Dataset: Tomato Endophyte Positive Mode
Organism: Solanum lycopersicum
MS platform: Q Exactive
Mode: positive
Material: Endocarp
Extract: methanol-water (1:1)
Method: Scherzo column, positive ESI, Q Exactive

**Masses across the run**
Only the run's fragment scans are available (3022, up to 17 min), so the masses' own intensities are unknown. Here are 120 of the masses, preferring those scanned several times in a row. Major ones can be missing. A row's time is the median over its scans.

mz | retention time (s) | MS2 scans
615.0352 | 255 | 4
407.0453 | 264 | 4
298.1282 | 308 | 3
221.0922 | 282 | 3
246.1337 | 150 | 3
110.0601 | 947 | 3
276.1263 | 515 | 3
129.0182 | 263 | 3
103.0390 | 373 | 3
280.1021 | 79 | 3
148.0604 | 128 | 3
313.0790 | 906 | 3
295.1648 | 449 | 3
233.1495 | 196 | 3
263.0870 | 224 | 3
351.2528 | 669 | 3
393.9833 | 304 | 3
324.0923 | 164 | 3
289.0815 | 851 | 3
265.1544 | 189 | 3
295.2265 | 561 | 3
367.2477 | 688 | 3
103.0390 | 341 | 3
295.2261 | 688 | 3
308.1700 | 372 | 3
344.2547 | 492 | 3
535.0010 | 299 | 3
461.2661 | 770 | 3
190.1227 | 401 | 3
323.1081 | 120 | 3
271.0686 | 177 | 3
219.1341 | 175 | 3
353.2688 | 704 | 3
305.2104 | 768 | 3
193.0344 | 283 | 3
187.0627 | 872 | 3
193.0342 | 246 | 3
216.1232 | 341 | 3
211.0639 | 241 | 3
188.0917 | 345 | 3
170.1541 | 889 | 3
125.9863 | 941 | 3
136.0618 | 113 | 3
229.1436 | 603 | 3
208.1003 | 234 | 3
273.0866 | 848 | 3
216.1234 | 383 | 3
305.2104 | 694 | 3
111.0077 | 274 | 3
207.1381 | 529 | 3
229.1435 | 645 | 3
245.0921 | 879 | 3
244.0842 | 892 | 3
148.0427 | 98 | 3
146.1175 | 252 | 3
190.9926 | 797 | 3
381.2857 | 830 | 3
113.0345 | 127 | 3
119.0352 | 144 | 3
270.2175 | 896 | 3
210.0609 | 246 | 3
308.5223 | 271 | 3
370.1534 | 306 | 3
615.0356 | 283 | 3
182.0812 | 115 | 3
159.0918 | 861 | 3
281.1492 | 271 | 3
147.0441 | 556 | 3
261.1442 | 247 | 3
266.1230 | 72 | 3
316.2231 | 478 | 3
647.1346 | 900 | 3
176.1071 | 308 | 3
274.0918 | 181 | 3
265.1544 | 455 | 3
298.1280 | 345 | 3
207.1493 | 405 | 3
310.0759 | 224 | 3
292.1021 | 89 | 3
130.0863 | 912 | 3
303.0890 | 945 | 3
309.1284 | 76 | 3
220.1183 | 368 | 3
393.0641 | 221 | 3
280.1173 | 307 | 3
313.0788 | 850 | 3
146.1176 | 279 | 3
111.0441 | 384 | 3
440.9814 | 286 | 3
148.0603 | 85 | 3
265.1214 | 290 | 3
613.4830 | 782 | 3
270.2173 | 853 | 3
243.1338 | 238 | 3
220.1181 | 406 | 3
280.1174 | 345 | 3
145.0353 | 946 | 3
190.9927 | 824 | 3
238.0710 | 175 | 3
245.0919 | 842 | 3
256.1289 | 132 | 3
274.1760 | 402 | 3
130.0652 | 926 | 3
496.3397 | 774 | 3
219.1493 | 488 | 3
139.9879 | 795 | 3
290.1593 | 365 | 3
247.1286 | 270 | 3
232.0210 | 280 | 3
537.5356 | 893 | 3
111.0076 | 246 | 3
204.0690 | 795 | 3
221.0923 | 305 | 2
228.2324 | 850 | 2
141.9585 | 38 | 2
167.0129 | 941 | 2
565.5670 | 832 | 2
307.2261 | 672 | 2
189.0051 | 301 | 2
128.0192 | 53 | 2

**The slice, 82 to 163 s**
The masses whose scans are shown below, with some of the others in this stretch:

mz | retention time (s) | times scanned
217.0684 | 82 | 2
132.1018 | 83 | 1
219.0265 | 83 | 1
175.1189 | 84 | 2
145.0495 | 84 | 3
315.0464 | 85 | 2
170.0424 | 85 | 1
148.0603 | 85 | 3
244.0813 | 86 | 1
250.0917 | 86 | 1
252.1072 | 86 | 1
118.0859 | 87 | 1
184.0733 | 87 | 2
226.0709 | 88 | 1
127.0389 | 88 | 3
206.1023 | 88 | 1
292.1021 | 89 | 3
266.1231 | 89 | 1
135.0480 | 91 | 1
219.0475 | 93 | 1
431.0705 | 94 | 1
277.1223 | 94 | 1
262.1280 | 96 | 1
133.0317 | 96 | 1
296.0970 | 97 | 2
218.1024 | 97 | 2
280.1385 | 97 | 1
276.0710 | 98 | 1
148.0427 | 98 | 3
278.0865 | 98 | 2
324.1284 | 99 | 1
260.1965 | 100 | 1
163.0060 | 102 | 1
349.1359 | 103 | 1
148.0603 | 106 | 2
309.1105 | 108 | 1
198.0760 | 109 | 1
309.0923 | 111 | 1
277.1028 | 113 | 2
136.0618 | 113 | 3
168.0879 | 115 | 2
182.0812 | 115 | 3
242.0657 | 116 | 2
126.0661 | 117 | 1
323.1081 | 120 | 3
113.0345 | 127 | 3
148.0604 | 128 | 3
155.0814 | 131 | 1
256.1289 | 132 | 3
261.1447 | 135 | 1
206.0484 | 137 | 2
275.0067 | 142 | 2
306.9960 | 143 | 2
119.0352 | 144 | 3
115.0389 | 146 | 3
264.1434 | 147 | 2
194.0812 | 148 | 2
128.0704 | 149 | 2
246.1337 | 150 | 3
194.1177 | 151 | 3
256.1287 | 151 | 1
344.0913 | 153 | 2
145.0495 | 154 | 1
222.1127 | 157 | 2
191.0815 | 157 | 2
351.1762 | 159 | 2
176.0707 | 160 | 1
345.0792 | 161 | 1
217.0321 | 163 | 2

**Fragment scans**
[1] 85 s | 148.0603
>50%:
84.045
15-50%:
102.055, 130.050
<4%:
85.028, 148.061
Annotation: The ion is C5H10NO4+. Confidence 1.00. Likely class: Carboxylic acids and derivatives. Possibly formed in the source.
Peaks:
84.045: C4H6NO+ (loss of CH2O2 + H2O)
102.055: C4H8NO2+ (loss of CH2O2)
130.050: C5H8NO3+ (loss of H2O)
148.061: C5H10NO4+ precursor

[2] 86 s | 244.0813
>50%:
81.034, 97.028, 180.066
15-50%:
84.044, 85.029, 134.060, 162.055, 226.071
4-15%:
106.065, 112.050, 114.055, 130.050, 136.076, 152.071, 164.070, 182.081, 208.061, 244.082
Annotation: The ion is C10H14NO6+. Confidence 0.99. Likely class: Carboxylic acids and derivatives.
Peaks:
81.034: C5H5O+ (loss of C5H9NO5)
84.044: C4H6NO+ (loss of C6H8O5)
85.029: C4H5O2+ (loss of C6H9NO4)
97.028: C5H5O2+ (loss of C5H9NO4)
106.065: C7H8N+ (loss of C3H6O6)
114.055: C5H8NO2+ (loss of C5H6O4)
130.050: C5H8NO3+ (loss of C5H6O3)
134.060: C8H8NO+ (loss of C2H6O5)
136.076: C8H10NO+ (loss of C2H4O5)
152.071: C8H10NO2+ (loss of C2H4O4)
162.055: C9H8NO2+
164.070: C9H10NO2+ (loss of CH4O4)
180.066: C9H10NO3+ (loss of CH2O2 + H2O)
182.081: C9H12NO3+ (loss of CH2O3)
208.061: C10H10NO4+ (loss of 2 H2O)
226.071: C10H12NO5+ (loss of H2O)
244.082: C10H14NO6+ precursor

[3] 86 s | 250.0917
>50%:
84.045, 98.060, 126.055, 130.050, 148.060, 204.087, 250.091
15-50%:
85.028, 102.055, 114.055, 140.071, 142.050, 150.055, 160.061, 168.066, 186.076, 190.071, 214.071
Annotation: Likely formula C9H15NO7 ([M+H]+, ion C9H16NO7+). Confidence 0.91. Likely class: Carboxylic acids and derivatives.
Peaks:
84.045: C4H6NO+ (loss of C5H10O6)
85.028: C4H5O2+ (loss of C5H11NO5)
98.060: C5H8NO+ (loss of C4H8O6)
102.055: C4H8NO2+ (loss of C5H8O5)
114.055: C5H8NO2+ (loss of C4H8O5)
126.055: C6H8NO2+ (loss of C3H8O5)
130.050: C5H8NO3+ (loss of C4H8O4)
140.071: C7H10NO2+ (loss of C2H6O5)
142.050: C6H8NO3+ (loss of C3H8O4)
148.060: C5H10NO4+ (loss of C4H6O3)
150.055: C8H8NO2+
160.061: C6H10NO4+ (loss of C3H6O3)
168.066: C8H10NO3+
186.076: C8H12NO4+ (loss of CH2O2 + H2O)
190.071: C7H12NO5+ (loss of C2H4O2)
204.087: C8H14NO5+ (loss of CH2O2)
214.071: C9H12NO5+ (loss of 2 H2O)
250.091: C9H16NO7+ precursor
Ranked candidates for C9H15NO7 [M+H]+:
0.15 O=C(O)CCC(NCCC(O)C(=O)O)C(=O)O (in silico)
0.03 CC(N=CC1(O)OCC(O)C(O)C1O)C(=O)O
0.03 O=C(O)CCC(NCC(O)CC(=O)O)C(=O)O (in silico)
0.79 other

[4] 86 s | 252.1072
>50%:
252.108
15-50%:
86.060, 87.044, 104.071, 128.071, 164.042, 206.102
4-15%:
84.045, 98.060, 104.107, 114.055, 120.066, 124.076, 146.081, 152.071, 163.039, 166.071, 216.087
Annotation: Likely formula C9H17NO7 ([M+H]+, ion C9H18NO7+). Confidence 1.00. Likely class: Carboxylic acids and derivatives.
Peaks:
84.045: C4H6NO+ (loss of C5H12O6)
86.060: C4H8NO+ (loss of C5H10O6)
87.044: C4H7O2+ (loss of C5H11NO5)
98.060: C5H8NO+ (loss of C4H10O6)
104.071: C4H10NO2+ (loss of C5H8O5)
104.107: C5H14NO+ (loss of C4H4O6)
114.055: C5H8NO2+ (loss of C4H10O5)
120.066: C4H10NO3+ (loss of C5H8O4)
124.076: C7H10NO+
128.071: C6H10NO2+ (loss of C3H8O5)
146.081: C6H12NO3+ (loss of C3H6O4)
152.071: C8H10NO2+
163.039: C9H7O3+
166.071: C5H12NO5+ (loss of C4H6O2)
206.102: C8H16NO5+ (loss of CH2O2)
216.087: C9H14NO5+ (loss of 2 H2O)
252.108: C9H18NO7+ precursor
Ranked candidates for C9H17NO7 [M+H]+:
0.13 O=C(O)CCC(NCC(O)C(O)CO)C(=O)O
0.87 other

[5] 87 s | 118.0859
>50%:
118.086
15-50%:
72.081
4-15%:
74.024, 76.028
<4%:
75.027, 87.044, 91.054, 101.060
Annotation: The ion is C5H12NO2+. Confidence 1.00. Likely class: Carboxylic acids and derivatives.
Peaks:
72.081: C4H10N+ (loss of CH2O2)
74.024: C2H4NO2+ (loss of C3H8)
87.044: C4H7O2+ (loss of CH5N)
101.060: C5H9O2+ (loss of NH3)
118.086: C5H12NO2+ precursor

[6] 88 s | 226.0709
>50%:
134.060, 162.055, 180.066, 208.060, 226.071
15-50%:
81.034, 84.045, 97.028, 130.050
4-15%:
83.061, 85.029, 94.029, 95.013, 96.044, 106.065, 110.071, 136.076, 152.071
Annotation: The ion is C10H12NO5+. Confidence 1.00. Likely class: Carboxylic acids and derivatives.
Peaks:
81.034: C5H5O+ (loss of C5H7NO4)
84.045: C4H6NO+ (loss of C6H6O4)
85.029: C4H5O2+ (loss of C6H7NO3)
94.029: C5H4NO+ (loss of C5H8O4)
95.013: C5H3O2+ (loss of C5H9NO3)
96.044: C5H6NO+ (loss of C5H6O4)
97.028: C5H5O2+ (loss of C5H7NO3)
106.065: C7H8N+ (loss of C3H4O5)
130.050: C5H8NO3+ (loss of C5H4O2)
134.060: C8H8NO+ (loss of C2H4O4)
136.076: C8H10NO+ (loss of C2H2O4)
152.071: C8H10NO2+ (loss of C2H2O3)
162.055: C9H8NO2+ (loss of CH2O2 + H2O)
180.066: C9H10NO3+ (loss of CH2O2)
208.060: C10H10NO4+ (loss of H2O)
226.071: C10H12NO5+ precursor

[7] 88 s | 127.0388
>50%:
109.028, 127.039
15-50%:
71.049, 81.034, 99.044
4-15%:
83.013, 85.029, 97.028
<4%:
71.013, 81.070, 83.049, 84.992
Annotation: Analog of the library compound (Cc1cc(O)c(C)o1); mass difference +13.9793, +O -H2. So [M+H]+ of C6H6O3. Likely change: CH2 oxidized to a carbonyl. The scaffold is a hypothesis.
Peaks:
71.013: C3H3O2+ (loss of C3H4O)
71.049: C4H7O+ (loss of C2O2)
81.034: C5H5O+ (loss of CH2O2)
83.013: C4H3O2+ (loss of C2H4O)
84.992: C3HO3+ (loss of C3H6)
85.029: C4H5O2+ (loss of C2H2O)
99.044: C5H7O2+ (loss of CO)
109.028: C6H5O2+ (loss of H2O)
127.039: C6H7O3+ precursor

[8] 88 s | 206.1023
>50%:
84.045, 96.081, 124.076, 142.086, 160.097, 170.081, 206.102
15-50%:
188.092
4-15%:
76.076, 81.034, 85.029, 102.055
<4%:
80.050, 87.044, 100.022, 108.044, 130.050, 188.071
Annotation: The ion is C8H16NO5+. Confidence 1.00. Likely class: Carboxylic acids and derivatives.
Peaks:
76.076: C3H10NO+ (loss of C5H6O4)
81.034: C5H5O+
84.045: C4H6NO+ (loss of C4H10O4)
85.029: C4H5O2+ (loss of C4H11NO3)
96.081: C6H10N+ (loss of C2H6O5)
102.055: C4H8NO2+ (loss of C4H8O3)
124.076: C7H10NO+
142.086: C7H12NO2+ (loss of CH2O2 + H2O)
160.097: C7H14NO3+ (loss of CH2O2)
170.081: C8H12NO3+ (loss of 2 H2O)
188.092: C8H14NO4+ (loss of H2O)
206.102: C8H16NO5+ precursor

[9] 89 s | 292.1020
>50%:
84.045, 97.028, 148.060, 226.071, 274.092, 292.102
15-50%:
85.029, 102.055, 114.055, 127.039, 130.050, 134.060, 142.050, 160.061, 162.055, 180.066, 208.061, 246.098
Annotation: The ion is C11H18NO8+. Confidence 1.00. Likely class: Carboxylic acids and derivatives.
Peaks:
84.045: C4H6NO+
85.029: C4H5O2+
97.028: C5H5O2+ (loss of C6H13NO6)
102.055: C4H8NO2+ (loss of C7H10O6)
114.055: C5H8NO2+ (loss of C6H10O6)
127.039: C6H7O3+ (loss of C5H11NO5)
130.050: C5H8NO3+ (loss of C6H10O5)
134.060: C8H8NO+
142.050: C6H8NO3+ (loss of C5H10O5)
148.060: C5H10NO4+ (loss of C6H8O4)
160.061: C6H10NO4+ (loss of C5H8O4)
162.055: C9H8NO2+
180.066: C9H10NO3+
208.061: C10H10NO4+
226.071: C10H12NO5+
246.098: C10H16NO6+ (loss of CH2O2)
274.092: C11H16NO7+ (loss of H2O)
292.102: C11H18NO8+ precursor

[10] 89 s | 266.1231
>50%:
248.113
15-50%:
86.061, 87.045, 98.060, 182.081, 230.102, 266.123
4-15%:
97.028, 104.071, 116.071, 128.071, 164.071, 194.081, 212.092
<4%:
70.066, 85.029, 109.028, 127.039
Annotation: The ion is C10H20NO7+. Confidence 1.00. Likely class: Carboxylic acids and derivatives.
Peaks:
97.028: C5H5O2+
98.060: C5H8NO+ (loss of C5H12O6)
104.071: C4H10NO2+ (loss of C6H10O5)
116.071: C5H10NO2+ (loss of C5H10O5)
128.071: C6H10NO2+ (loss of C4H10O5)
164.071: C9H10NO2+
182.081: C9H12NO3+
194.081: C10H12NO3+
212.092: C10H14NO4+ (loss of 3 H2O)
230.102: C10H16NO5+ (loss of 2 H2O)
248.113: C10H18NO6+ (loss of H2O)
266.123: C10H20NO7+ precursor

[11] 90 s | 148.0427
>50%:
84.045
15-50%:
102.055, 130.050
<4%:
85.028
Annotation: The ion is C5H10NO2S+. Confidence 1.00. Likely class: Carboxylic acids and derivatives.
Peaks:
84.045: C4H6NO+ (loss of CH4OS)
102.055: C4H8NO2+ (loss of CH2S)

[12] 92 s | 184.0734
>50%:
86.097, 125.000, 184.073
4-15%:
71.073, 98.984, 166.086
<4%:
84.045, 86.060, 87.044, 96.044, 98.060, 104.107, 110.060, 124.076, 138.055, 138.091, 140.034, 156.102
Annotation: Phosphocholine, C5H15NO4P, [M]+, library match (level 2). SMILES C(COP(=O)(O)O)[N+](C)(C)C. Compound class: Organic nitrogen compounds > Organonitrogen compounds.
Peaks:
86.097: C5H12N+ (loss of H3PO4)
98.984: H4O4P+ (loss of C5H11N)
104.107: C5H14NO+ choline
125.000: C2H6O4P+ (loss of C3H9N)
184.073: C5H15NO4P+ precursor

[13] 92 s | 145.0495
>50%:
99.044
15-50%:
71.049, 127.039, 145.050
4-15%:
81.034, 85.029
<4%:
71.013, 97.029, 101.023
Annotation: The ion is C6H9O4+. Confidence 1.00.
Peaks:
71.049: C4H7O+ (loss of C2H2O3)
81.034: C5H5O+ (loss of CH2O2 + H2O)
85.029: C4H5O2+ (loss of C2H4O2)
99.044: C5H7O2+ (loss of CH2O2)
127.039: C6H7O3+ (loss of H2O)
145.050: C6H9O4+ precursor

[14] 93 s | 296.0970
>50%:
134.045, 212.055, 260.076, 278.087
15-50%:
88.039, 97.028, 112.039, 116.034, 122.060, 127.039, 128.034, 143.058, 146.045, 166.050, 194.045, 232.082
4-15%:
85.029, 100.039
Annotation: Likely formula C10H17NO9 ([M+H]+, ion C10H18NO9+). Confidence 1.00. Likely class: Carboxylic acids and derivatives.
Peaks:
85.029: C4H5O2+
88.039: C3H6NO2+
97.028: C5H5O2+ (loss of C5H13NO7)
100.039: C4H6NO2+ (loss of C6H12O7)
112.039: C5H6NO2+ (loss of C5H12O7)
116.034: C4H6NO3+ (loss of C6H12O6)
122.060: C7H8NO+
127.039: C6H7O3+ (loss of C4H11NO6)
128.034: C5H6NO3+ (loss of C5H12O6)
134.045: C4H8NO4+ (loss of C6H10O5)
146.045: C5H8NO4+ (loss of C5H10O5)
166.050: C8H8NO3+
194.045: C9H8NO4+
212.055: C9H10NO5+
232.082: C9H14NO6+ (loss of CH2O2 + H2O)
260.076: C10H14NO7+ (loss of 2 H2O)
278.087: C10H16NO8+ (loss of H2O)
Ranked candidates for C10H17NO9 [M+H]+:
0.27 O=C(O)CC(NCC(=O)C(O)C(O)C(O)CO)C(=O)O
0.06 O=C(O)CC(NCC1(O)OC(CO)C(O)C1O)C(=O)O
0.67 other

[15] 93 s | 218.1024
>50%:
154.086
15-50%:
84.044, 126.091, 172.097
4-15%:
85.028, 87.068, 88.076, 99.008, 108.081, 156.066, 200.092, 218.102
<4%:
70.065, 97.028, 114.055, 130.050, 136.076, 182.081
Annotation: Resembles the [M+H]+ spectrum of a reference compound (CC(NC(CCC(=O)O)C(=O)O)C(=O)O, m/z 220.0816); the precursor differs by +CH2 -O. So [M+H]+ of C9H15NO5. The link is tentative.
Peaks:
84.044: C4H6NO+ (loss of C5H10O4)
85.028: C4H5O2+ (loss of C5H11NO3)
88.076: C4H10NO+ (loss of C5H6O4)
108.081: C7H10N+ (loss of C2H6O5)
126.091: C7H12NO+ (loss of C2H4O4)
154.086: C8H12NO2+ (loss of CH2O2 + H2O)
156.066: C7H10NO3+ (loss of C2H6O2)
172.097: C8H14NO3+ (loss of CH2O2)
182.081: C9H12NO3+ (loss of 2 H2O)
200.092: C9H14NO4+ (loss of H2O)
218.102: C9H16NO5+ precursor

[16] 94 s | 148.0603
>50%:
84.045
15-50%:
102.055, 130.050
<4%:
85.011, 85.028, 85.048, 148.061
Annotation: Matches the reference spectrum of glutamic acid. Formula C5H9NO4, ion [M+H]+, structure NC(CCC(=O)O)C(=O)O. Compound class: Organic acids and derivatives / Carboxylic acids and derivatives.
Peaks:
84.045: C4H6NO+ (loss of CH2O2 + H2O)
85.028: C4H5O2+ (loss of CH5NO2)
102.055: C4H8NO2+ (loss of CH2O2)
130.050: C5H8NO3+ (loss of H2O)
148.061: C5H10NO4+ precursor

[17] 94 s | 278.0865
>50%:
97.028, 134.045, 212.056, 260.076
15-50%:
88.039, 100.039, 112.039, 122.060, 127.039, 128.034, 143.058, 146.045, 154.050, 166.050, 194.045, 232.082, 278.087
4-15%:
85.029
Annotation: Elutes with scan 14, and together they fit one molecule, C10H17NO9, as [M+H]+ there and [M+H-H2O]+ here. So this ion is probably C10H16NO8+.
Peaks:
85.029: C4H5O2+ (loss of C6H11NO6)
88.039: C3H6NO2+ (loss of C7H10O6)
97.028: C5H5O2+ (loss of C5H11NO6)
100.039: C4H6NO2+ (loss of C6H10O6)
112.039: C5H6NO2+ (loss of C5H10O6)
122.060: C7H8NO+ (loss of C3H8O7)
127.039: C6H7O3+ (loss of C4H9NO5)
128.034: C5H6NO3+ (loss of C5H10O5)
134.045: C4H8NO4+ (loss of C6H8O4)
146.045: C5H8NO4+ (loss of C5H8O4)
154.050: C7H8NO3+ (loss of C3H8O5)
166.050: C8H8NO3+
194.045: C9H8NO4+
212.056: C9H10NO5+
232.082: C9H14NO6+ (loss of CH2O2)
260.076: C10H14NO7+ (loss of H2O)
278.087: C10H16NO8+ precursor

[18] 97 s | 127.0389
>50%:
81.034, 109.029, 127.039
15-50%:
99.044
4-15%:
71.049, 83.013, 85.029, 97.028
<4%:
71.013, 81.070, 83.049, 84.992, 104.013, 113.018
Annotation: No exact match. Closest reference: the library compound, Cc1cc(O)c(C)o1 ([M+H]+ 113.0597), shifted by +13.9793 (+O -H2). Ion C6H7O3+, neutral C6H6O3. Probably CH2 oxidized to a carbonyl; the site is not known. Treat the relationship as a lead only.
Peaks:
71.013: C3H3O2+ (loss of C3H4O)
71.049: C4H7O+ (loss of C2O2)
81.034: C5H5O+ (loss of CH2O2)
83.013: C4H3O2+ (loss of C2H4O)
84.992: C3HO3+ (loss of C3H6)
85.029: C4H5O2+ (loss of C2H2O)
99.044: C5H7O2+ (loss of CO)
109.029: C6H5O2+ (loss of H2O)
127.039: C6H7O3+ precursor

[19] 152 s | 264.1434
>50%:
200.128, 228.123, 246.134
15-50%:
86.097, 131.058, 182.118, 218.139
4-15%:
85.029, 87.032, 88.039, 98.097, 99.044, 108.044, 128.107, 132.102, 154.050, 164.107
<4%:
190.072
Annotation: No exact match. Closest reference: a known compound, CC(C)CC(NC(C=O)C(O)C(O)C(O)CO)C(=O)O ([M+H]+ 294.1547), shifted by -30.0106 (-CH2O). Ion C11H22NO6+, neutral C11H21NO6. Treat the relationship as a lead only.
Peaks:
85.029: C4H5O2+ (loss of C7H17NO4)
86.097: C5H12N+ (loss of C6H10O6)
88.039: C3H6NO2+ (loss of C8H16O4)
98.097: C6H12N+ (loss of C5H10O6)
99.044: C5H7O2+ (loss of C6H15NO4)
128.107: C7H14NO+ (loss of C4H8O5)
132.102: C6H14NO2+ (loss of C5H8O4)
164.107: C10H14NO+
182.118: C10H16NO2+
190.072: C7H12NO5+ (loss of C4H10O)
200.128: C10H18NO3+ (loss of CH2O2 + H2O)
218.139: C10H20NO4+ (loss of CH2O2)
228.123: C11H18NO4+ (loss of 2 H2O)
246.134: C11H20NO5+ (loss of H2O)

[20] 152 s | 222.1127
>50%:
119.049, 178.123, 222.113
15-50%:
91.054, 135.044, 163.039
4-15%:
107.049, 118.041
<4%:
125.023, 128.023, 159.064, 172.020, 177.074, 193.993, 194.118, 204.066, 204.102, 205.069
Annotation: The ion is C12H16NO3+. Confidence 1.00.
Peaks:
91.054: C7H7+ (loss of C5H9NO3)
107.049: C7H7O+ (loss of C5H9NO2)
118.041: C8H6O+•
119.049: C8H7O+ (loss of C4H9NO2)
135.044: C8H7O2+ (loss of C4H9NO)
163.039: C9H7O3+ (loss of C3H9N)
178.123: C11H16NO+ (loss of CO2)
222.113: C12H16NO3+ precursor

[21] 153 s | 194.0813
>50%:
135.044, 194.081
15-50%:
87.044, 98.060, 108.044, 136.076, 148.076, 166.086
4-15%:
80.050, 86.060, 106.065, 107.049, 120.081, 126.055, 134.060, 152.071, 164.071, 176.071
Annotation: The ion is C10H12NO3+. Confidence 0.99.
Peaks:
80.050: C5H6N+ (loss of C5H6O3)
86.060: C4H8NO+ (loss of C6H4O2)
87.044: C4H7O2+ (loss of C6H5NO)
98.060: C5H8NO+ (loss of C5H4O2)
106.065: C7H8N+ (loss of C3H4O3)
107.049: C7H7O+ (loss of C3H5NO2)
108.044: C6H6NO+ (loss of C4H6O2)
120.081: C8H10N+ (loss of C2H2O3)
126.055: C6H8NO2+ (loss of C4H4O)
134.060: C8H8NO+ (loss of C2H4O2)
135.044: C8H7O2+ (loss of C2H5NO)
136.076: C8H10NO+ (loss of C2H2O2)
148.076: C9H10NO+ (loss of CH2O2)
152.071: C8H10NO2+ (loss of C2H2O)
164.071: C9H10NO2+ (loss of CH2O)
166.086: C9H12NO2+ (loss of CO)
176.071: C10H10NO2+ (loss of H2O)
194.081: C10H12NO3+ precursor

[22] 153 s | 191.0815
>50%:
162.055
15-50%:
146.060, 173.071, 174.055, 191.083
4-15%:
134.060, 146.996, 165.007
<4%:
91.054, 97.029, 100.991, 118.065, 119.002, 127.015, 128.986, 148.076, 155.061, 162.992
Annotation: The ion is C10H11N2O2+. Confidence 1.00.
Peaks:
134.060: C8H8NO+ (loss of C2H3NO)
146.060: C9H8NO+ (loss of CH3NO)
162.055: C9H8NO2+ (loss of CH3N)
173.071: C10H9N2O+ (loss of H2O)
174.055: C10H8NO2+ (loss of NH3)
191.083: C10H11N2O2+ precursor

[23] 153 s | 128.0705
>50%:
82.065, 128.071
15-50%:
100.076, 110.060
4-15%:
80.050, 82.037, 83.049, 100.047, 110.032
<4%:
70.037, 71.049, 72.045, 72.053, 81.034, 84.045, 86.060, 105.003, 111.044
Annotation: The ion is C6H10NO2+. Possibly formed in the source. Confidence 1.00.
Peaks:
80.050: C5H6N+ (loss of CH4O2)
82.065: C5H8N+ (loss of CH2O2)
83.049: C5H7O+ (loss of CH3NO)
84.045: C4H6NO+ (loss of C2H4O)
86.060: C4H8NO+ (loss of C2H2O)
100.076: C5H10NO+ (loss of CO)
110.060: C6H8NO+ (loss of H2O)
111.044: C6H7O2+ (loss of NH3)
128.071: C6H10NO2+ precursor

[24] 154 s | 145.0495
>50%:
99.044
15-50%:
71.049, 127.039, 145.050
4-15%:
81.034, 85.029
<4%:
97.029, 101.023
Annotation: The ion is C6H9O4+. Confidence 1.00.
Peaks:
71.049: C4H7O+ (loss of C2H2O3)
81.034: C5H5O+ (loss of CH2O2 + H2O)
85.029: C4H5O2+ (loss of C2H4O2)
99.044: C5H7O2+ (loss of CH2O2)
127.039: C6H7O3+ (loss of H2O)
145.050: C6H9O4+ precursor

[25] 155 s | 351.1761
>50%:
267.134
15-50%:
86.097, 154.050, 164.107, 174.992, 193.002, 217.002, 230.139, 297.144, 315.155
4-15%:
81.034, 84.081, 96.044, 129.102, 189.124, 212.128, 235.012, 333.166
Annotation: Likely formula C14H26N2O8 ([M+H]+, ion C14H27N2O8+). Confidence 0.97. Likely class: Carboxylic acids and derivatives.
Peaks:
81.034: C5H5O+
84.081: C5H10N+
86.097: C5H12N+
96.044: C5H6NO+
129.102: C6H13N2O+
154.050: C7H8NO3+
164.107: C10H14NO+
189.124: C8H17N2O3+ (loss of C6H10O5)
212.128: C11H18NO3+ (loss of C3H9NO5)
230.139: C11H20NO4+ (loss of C3H7NO4)
267.134: C13H19N2O4+
297.144: C14H21N2O5+ (loss of 3 H2O)
315.155: C14H23N2O6+ (loss of 2 H2O)
333.166: C14H25N2O7+ (loss of H2O)

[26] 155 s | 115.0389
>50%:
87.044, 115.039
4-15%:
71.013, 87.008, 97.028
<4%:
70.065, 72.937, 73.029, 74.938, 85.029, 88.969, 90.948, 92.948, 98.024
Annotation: The ion is C5H7O3+. Confidence 1.00.
Peaks:
71.013: C3H3O2+ (loss of C2H4O)
85.029: C4H5O2+ (loss of CH2O)
87.008: C3H3O3+ (loss of C2H4)
87.044: C4H7O2+ (loss of CO)
97.028: C5H5O2+ (loss of H2O)
115.039: C5H7O3+ precursor

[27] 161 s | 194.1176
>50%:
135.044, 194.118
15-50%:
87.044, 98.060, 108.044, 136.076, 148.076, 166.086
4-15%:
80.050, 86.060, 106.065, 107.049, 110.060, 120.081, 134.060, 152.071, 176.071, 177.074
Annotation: Likely formula C11H15NO2 ([M+H]+, ion C11H16NO2+). Confidence 0.85.
Peaks:
80.050: C5H6N+ (loss of C6H10O2)
86.060: C4H8NO+ (loss of C7H8O)
87.044: C4H7O2+ (loss of C7H9N)
98.060: C5H8NO+ (loss of C6H8O)
106.065: C7H8N+ (loss of C4H8O2)
107.049: C7H7O+ (loss of C4H9NO)
108.044: C6H6NO+ (loss of C5H10O)
110.060: C6H8NO+ (loss of C5H8O)
120.081: C8H10N+ (loss of C3H6O2)
134.060: C8H8NO+ (loss of C3H8O)
135.044: C8H7O2+ (loss of C3H9N)
136.076: C8H10NO+ (loss of C3H6O)
148.076: C9H10NO+ (loss of C2H6O)
152.071: C8H10NO2+ (loss of C3H6)
166.086: C9H12NO2+ (loss of C2H4)
194.118: C11H16NO2+ precursor
Ranked candidates:
0.05 isoproterenol, CC(C)NCC(O)c1ccc(O)c(O)c1 as [M+H-H2O]+
0.05 2-phenyl-2-(propylamino)acetic acid, CCCNC(C(=O)O)c1ccccc1 as [M+H]+
0.03 2-phenyl-2-(propan-2-ylamino)acetic acid, CC(C)NC(C(=O)O)c1ccccc1 as [M+H]+
0.87 other

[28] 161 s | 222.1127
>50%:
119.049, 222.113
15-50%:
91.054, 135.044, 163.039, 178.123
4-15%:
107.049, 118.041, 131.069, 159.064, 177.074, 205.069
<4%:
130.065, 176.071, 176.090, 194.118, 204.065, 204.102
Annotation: The ion is C12H16NO3+. Confidence 1.00.
Peaks:
91.054: C7H7+ (loss of C5H9NO3)
107.049: C7H7O+ (loss of C5H9NO2)
118.041: C8H6O+•
119.049: C8H7O+ (loss of C4H9NO2)
135.044: C8H7O2+ (loss of C4H9NO)
163.039: C9H7O3+ (loss of C3H9N)
178.123: C11H16NO+ (loss of CO2)
222.113: C12H16NO3+ precursor

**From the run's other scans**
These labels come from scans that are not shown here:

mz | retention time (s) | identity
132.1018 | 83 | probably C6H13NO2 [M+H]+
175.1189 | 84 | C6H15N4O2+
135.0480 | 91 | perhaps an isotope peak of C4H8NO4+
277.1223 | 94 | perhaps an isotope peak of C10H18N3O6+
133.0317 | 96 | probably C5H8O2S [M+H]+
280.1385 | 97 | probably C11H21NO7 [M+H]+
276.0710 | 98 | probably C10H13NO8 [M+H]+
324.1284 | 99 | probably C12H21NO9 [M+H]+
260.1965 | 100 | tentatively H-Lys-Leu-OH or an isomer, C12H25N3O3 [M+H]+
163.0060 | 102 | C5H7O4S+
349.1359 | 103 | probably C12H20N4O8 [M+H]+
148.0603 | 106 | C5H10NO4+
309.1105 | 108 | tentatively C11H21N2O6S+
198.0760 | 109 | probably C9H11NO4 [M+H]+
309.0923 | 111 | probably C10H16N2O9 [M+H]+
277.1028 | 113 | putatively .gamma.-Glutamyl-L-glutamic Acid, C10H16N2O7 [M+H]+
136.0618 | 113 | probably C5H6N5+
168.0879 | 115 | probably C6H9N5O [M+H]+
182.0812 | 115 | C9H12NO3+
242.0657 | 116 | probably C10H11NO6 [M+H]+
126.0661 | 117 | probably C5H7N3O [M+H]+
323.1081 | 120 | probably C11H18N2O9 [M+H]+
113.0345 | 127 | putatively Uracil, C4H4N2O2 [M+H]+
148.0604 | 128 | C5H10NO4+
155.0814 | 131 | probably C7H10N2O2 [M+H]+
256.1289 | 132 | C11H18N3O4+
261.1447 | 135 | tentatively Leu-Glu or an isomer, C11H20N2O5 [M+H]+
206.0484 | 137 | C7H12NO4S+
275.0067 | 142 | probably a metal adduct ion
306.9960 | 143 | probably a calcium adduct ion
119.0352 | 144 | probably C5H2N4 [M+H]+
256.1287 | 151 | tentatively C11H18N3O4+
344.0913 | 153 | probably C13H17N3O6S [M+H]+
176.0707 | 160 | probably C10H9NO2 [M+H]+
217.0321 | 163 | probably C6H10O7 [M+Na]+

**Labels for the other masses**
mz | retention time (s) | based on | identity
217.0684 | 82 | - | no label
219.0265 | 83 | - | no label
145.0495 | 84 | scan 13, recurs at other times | C6H9O4+ (perhaps background, or a peak's tail)
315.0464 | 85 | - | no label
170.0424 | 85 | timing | probably [M+Na]+ of the molecule that gives 148.0603 (putatively glutamic acid)
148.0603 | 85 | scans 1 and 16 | putatively glutamic acid, C5H9NO4 [M+H]+
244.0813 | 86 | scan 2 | C10H14NO6+
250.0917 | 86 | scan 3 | probably C9H15NO7 [M+H]+
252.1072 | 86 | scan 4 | probably C9H17NO7 [M+H]+
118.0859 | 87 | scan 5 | C5H12NO2+
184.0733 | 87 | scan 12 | putatively Phosphocholine, C5H15NO4P [M]+
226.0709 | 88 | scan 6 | C10H12NO5+
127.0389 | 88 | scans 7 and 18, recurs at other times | probably C6H6O3 [M+H]+ (perhaps background, or a peak's tail)
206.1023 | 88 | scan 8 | C8H16NO5+
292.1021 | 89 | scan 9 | C11H18NO8+
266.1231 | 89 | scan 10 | C10H20NO7+
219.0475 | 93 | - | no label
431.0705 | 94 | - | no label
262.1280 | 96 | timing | probably [M+H-H2O]+ of the molecule that gives 280.1385 (C11H21NO7)
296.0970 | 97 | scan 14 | probably C10H17NO9 [M+H]+
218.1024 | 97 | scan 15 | probably C9H15NO5 [M+H]+
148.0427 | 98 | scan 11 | C5H10NO2S+
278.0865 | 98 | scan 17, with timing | probably [M+H-H2O]+ of the molecule that gives 296.0970 (C10H17NO9)
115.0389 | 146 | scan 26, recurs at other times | C5H7O3+ (perhaps background, or a peak's tail)
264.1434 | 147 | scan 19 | probably C11H21NO6 [M+H]+
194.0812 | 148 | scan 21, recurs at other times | C10H12NO3+ (perhaps background, or a peak's tail)
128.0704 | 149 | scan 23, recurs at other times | C6H10NO2+ (perhaps background, or a peak's tail)
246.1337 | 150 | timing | probably [M+H-H2O]+ of the molecule that gives 264.1434 (C11H21NO6)
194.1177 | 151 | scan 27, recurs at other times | probably C11H15NO2 [M+H]+ (perhaps background, or a peak's tail)
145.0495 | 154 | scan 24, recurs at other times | C6H9O4+ (perhaps background, or a peak's tail)
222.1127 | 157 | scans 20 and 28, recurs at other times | C12H16NO3+ (perhaps background, or a peak's tail)
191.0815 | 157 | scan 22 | C10H11N2O2+
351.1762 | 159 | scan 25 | probably C14H26N2O8 [M+H]+
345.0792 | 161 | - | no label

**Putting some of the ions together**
- At 85 s, 2 masses probably come from one molecule, putatively glutamic acid (C5H9NO4): 148.0603 [M+H]+ and 170.0424 [M+Na]+.
- At 97 s, 2 masses probably come from one molecule, C10H17NO9: 296.0970 [M+H]+ and 278.0865 [M+H-H2O]+.
- At 97 s, 2 masses probably come from one molecule, C11H21NO7: 280.1385 [M+H]+ and 262.1280 [M+H-H2O]+.
- At 147 s, 2 masses probably come from one molecule, C11H21NO6: 264.1434 [M+H]+ and 246.1337 [M+H-H2O]+.